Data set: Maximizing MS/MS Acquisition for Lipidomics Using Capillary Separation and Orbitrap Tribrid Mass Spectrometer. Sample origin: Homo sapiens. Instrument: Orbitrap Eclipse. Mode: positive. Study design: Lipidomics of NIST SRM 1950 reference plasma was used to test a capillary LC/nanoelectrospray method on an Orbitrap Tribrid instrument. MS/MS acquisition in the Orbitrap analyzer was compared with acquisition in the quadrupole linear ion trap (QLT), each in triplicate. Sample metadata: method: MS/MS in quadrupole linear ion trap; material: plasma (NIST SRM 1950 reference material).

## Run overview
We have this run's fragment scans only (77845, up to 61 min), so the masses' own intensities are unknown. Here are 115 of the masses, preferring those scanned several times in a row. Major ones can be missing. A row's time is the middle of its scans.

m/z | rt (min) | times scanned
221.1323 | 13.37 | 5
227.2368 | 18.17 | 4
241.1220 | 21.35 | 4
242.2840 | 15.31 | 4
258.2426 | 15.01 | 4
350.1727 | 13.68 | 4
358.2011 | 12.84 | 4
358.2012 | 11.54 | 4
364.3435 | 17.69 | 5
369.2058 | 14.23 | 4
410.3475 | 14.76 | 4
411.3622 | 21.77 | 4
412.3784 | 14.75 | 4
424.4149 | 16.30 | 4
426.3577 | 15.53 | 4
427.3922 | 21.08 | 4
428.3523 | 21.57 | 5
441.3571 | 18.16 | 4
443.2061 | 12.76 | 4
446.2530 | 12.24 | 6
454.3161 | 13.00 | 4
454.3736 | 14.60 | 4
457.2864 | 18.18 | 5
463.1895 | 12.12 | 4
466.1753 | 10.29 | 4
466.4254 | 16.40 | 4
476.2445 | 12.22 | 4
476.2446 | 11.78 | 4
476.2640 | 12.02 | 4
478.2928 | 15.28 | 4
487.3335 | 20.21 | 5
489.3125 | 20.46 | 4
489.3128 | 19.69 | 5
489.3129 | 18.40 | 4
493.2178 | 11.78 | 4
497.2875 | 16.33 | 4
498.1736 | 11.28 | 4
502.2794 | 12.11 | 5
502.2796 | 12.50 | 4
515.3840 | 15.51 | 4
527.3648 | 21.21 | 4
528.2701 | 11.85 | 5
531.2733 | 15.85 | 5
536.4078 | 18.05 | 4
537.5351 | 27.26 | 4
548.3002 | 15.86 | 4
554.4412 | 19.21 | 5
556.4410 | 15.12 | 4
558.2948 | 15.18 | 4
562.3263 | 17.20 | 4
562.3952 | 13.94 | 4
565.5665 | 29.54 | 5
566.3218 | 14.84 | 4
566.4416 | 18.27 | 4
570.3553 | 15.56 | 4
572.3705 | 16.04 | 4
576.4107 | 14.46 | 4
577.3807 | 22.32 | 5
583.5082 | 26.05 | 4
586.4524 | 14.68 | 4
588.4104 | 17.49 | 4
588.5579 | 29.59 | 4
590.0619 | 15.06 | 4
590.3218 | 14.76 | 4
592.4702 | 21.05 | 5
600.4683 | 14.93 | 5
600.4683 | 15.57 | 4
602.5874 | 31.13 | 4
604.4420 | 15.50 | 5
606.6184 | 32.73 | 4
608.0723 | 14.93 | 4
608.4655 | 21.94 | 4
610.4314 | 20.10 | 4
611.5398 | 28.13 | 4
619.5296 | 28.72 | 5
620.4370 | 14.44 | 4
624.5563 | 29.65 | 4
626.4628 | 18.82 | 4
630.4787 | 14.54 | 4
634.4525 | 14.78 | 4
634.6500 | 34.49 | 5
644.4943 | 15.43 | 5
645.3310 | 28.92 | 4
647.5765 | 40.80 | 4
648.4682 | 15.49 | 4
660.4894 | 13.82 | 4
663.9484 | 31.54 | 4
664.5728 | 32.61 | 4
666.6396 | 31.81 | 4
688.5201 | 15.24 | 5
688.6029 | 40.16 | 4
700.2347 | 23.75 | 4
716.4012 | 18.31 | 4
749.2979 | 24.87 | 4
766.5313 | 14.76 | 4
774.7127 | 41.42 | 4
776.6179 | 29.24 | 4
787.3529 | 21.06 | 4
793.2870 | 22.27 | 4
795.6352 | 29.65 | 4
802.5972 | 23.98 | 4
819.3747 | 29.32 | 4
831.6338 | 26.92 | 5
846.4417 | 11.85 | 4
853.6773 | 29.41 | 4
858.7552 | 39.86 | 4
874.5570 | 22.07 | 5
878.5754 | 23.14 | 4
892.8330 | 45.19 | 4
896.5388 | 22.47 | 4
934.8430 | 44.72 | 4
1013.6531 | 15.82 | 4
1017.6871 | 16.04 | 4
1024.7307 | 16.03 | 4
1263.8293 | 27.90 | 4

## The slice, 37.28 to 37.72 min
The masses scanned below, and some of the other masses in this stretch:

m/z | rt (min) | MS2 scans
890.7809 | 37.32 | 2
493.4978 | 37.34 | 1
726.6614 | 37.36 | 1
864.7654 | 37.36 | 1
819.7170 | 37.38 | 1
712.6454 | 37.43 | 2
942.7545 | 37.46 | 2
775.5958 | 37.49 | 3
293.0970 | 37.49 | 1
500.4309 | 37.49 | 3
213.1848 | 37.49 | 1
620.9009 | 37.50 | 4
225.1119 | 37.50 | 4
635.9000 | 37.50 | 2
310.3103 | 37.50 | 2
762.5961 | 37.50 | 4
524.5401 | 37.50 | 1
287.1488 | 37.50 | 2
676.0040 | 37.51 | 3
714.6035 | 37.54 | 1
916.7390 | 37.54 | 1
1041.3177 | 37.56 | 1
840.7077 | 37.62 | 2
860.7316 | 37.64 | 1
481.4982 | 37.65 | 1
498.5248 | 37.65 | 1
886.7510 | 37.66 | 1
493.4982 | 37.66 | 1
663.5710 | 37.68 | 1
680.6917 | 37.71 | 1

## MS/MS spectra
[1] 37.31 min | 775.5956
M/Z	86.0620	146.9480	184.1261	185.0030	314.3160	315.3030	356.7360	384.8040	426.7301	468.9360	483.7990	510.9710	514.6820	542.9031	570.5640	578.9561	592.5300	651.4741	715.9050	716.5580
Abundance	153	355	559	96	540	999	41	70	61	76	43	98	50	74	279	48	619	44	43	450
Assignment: Probably PC 34:2, C42H80NO8P, as [M+NH4]+.
Peak formulas, by exact mass:
  146.9480 = C3O5P+
  315.3030 = C23H39+
  592.5300 = C37H70NO4+
  716.5580 = C40H79NO7P+ (loss of C2H5NO)

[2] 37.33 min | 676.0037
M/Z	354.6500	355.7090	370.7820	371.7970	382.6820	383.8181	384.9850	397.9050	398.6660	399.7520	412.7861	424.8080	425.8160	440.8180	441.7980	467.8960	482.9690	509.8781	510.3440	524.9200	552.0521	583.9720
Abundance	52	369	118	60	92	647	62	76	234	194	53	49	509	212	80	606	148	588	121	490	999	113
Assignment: Likely inorganic or metal-containing ion.

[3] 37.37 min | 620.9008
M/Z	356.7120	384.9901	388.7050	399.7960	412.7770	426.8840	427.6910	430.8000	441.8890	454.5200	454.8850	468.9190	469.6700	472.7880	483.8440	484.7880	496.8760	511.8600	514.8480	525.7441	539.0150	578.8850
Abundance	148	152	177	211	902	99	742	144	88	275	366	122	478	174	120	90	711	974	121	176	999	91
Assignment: Likely inorganic or metal-containing ion.

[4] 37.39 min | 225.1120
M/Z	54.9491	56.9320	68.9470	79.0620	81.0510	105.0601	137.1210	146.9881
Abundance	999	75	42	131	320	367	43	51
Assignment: Composition C12H17O4+; not identified further. This scan alone may not settle the call.

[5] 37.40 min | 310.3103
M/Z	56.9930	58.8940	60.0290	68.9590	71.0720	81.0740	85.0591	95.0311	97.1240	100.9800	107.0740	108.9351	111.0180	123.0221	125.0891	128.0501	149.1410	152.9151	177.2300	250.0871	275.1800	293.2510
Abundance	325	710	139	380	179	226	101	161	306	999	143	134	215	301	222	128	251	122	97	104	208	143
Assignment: Best ion formula, uncertain: C20H40NO+. This scan alone may not settle the call. Some main peaks are unassigned, so the spectrum may be mixed.

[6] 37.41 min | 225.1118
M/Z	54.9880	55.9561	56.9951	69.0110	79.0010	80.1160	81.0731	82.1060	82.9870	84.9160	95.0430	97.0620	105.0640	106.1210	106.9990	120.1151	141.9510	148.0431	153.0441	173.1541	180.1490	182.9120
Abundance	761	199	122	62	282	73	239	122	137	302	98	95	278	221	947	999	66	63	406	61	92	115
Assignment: Composition C12H17O4+; not identified further. This scan alone may not settle the call. Some main peaks are unassigned, so the spectrum may be mixed.

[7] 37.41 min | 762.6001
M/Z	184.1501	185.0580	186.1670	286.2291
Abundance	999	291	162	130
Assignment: Ion C42H85NO8P+, likely [M]+ of C42H85NO8P; structure open. Some main peaks are unassigned, so the spectrum may be mixed.

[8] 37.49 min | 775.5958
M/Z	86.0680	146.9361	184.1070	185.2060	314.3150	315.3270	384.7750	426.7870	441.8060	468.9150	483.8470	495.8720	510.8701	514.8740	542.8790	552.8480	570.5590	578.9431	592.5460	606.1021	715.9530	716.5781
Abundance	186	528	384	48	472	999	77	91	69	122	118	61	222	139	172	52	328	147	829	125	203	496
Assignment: Best ion formula, uncertain: C42H84N2O8P+.

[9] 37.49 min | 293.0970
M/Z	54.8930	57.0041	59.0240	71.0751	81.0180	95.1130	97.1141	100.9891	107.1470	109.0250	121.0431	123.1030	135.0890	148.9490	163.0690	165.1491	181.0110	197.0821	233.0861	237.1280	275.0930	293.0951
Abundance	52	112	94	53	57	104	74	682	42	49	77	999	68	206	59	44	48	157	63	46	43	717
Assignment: Composition C19H14FO2+; not identified further. This scan alone may not settle the call. Some main peaks are unassigned, so the spectrum may be mixed.

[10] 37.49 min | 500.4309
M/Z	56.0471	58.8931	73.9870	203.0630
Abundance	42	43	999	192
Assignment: Best ion formula, uncertain: C29H58NO5+.
Peak formulas, by exact mass:
  73.9870 = CNO3+

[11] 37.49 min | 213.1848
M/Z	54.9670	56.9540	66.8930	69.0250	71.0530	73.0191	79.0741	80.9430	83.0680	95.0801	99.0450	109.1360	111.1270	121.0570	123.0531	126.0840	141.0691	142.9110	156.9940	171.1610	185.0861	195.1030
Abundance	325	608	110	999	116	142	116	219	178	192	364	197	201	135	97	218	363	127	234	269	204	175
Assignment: Best ion formula, uncertain: C13H25O2+. Some main peaks are unassigned, so the spectrum may be mixed.

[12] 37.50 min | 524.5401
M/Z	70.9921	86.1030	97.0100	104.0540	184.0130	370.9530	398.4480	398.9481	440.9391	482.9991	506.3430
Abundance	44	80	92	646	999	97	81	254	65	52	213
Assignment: Best ion formula, uncertain: C34H70NO2+. Some main peaks are unassigned, so the spectrum may be mixed.

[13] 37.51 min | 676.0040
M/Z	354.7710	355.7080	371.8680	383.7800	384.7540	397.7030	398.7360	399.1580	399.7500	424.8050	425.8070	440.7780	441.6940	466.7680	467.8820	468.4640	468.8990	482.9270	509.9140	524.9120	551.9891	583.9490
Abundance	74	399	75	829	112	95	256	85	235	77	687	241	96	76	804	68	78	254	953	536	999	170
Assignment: Likely inorganic or metal-containing ion.

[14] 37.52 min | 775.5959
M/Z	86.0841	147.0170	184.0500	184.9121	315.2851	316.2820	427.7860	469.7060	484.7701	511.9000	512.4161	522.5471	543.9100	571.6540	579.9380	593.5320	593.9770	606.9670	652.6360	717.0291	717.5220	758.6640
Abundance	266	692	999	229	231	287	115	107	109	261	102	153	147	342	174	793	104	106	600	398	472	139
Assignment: Best ion formula, uncertain: C42H84N2O8P+.

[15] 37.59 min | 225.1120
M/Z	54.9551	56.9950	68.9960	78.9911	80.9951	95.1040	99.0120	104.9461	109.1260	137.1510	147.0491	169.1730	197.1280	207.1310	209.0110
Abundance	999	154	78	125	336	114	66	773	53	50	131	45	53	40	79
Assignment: Composition C12H17O4+; not identified further. This scan alone may not settle the call.

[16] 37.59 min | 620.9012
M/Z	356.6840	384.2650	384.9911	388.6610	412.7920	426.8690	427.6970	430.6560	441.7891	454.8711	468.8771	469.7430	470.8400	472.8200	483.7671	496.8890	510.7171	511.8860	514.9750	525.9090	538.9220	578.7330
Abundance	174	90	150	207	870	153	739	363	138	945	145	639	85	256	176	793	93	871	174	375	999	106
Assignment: Likely inorganic or metal-containing ion.

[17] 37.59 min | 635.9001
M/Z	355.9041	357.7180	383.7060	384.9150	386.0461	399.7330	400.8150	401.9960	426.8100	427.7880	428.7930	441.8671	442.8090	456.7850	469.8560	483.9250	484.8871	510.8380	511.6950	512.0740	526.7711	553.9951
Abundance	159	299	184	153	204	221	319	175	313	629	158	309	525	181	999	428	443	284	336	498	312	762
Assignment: Likely inorganic or metal-containing ion.

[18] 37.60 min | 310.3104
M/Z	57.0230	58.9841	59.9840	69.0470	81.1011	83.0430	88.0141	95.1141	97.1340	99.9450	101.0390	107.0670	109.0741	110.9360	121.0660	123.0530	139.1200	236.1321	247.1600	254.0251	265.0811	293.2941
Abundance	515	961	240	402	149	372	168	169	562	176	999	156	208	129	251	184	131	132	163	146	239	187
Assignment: Best ion formula, uncertain: C20H40NO+. Some main peaks are unassigned, so the spectrum may be mixed.

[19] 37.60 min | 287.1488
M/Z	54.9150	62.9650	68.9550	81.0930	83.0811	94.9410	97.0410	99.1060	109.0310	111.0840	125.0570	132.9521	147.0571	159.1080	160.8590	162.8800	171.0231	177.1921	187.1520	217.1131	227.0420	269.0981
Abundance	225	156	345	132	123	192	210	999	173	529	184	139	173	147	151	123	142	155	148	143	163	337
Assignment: Unassigned.

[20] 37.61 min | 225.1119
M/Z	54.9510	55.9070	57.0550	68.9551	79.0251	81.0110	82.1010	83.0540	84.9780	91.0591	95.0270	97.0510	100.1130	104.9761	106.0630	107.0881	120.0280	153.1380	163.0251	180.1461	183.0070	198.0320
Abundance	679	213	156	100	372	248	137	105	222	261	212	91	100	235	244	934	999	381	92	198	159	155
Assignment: Composition C12H17O4+; not identified further. This scan alone may not settle the call. Some main peaks are unassigned, so the spectrum may be mixed.

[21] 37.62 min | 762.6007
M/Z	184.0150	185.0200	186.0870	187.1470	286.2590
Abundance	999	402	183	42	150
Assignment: Best ion formula, uncertain: C42H85NO8P+. This scan alone may not settle the call.
Peak formulas, by exact mass:
  184.0150 = C7H7NO3P+
  187.1470 = C14H19+

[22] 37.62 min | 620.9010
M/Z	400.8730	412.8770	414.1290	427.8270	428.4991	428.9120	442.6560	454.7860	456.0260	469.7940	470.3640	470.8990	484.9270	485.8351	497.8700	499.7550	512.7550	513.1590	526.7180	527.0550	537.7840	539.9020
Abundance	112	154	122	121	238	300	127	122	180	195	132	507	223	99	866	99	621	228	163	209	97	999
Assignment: Likely inorganic or metal-containing ion.

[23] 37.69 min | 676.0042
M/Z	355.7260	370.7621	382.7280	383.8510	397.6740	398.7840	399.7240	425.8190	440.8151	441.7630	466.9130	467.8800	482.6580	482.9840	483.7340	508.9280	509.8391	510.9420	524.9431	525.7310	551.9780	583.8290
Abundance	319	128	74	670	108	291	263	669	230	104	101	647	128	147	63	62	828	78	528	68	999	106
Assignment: Likely inorganic or metal-containing ion.

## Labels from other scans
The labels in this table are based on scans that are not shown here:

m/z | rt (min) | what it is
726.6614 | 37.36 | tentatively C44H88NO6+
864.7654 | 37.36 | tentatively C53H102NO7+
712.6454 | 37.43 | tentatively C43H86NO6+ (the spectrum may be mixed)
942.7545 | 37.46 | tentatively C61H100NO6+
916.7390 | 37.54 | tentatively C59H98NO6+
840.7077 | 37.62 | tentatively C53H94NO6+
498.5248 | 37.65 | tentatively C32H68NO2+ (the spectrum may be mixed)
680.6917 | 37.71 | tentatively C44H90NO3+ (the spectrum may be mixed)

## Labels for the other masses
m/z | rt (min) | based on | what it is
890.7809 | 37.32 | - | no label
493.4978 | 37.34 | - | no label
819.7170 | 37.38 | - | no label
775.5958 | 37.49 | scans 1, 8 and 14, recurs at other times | likely PC 34:2, C42H80NO8P [M+NH4]+ (perhaps background, or a peak's tail)
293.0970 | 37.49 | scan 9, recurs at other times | probably C19H14FO2+ (the spectrum may be mixed) (perhaps background, or a peak's tail)
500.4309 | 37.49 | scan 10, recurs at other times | tentatively C29H58NO5+ (perhaps background, or a peak's tail)
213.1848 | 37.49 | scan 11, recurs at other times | tentatively C13H25O2+ (the spectrum may be mixed) (perhaps background, or a peak's tail)
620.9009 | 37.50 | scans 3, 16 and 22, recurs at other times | probably an inorganic or metal-containing ion (perhaps background, or a peak's tail)
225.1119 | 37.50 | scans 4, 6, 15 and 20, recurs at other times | probably C12H17O4+ (perhaps background, or a peak's tail)
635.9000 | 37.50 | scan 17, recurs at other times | probably an inorganic or metal-containing ion (perhaps background, or a peak's tail)
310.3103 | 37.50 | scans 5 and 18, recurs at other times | tentatively C20H40NO+ (the spectrum may be mixed) (perhaps background, or a peak's tail)
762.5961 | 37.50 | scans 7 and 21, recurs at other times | probably C42H85NO8P [M]+ (the spectrum may be mixed) (perhaps background, or a peak's tail)
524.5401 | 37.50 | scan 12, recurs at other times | tentatively C34H70NO2+ (the spectrum may be mixed) (perhaps background, or a peak's tail)
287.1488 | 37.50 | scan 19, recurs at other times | no label (perhaps background, or a peak's tail)
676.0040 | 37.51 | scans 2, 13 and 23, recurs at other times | probably an inorganic or metal-containing ion (perhaps background, or a peak's tail)
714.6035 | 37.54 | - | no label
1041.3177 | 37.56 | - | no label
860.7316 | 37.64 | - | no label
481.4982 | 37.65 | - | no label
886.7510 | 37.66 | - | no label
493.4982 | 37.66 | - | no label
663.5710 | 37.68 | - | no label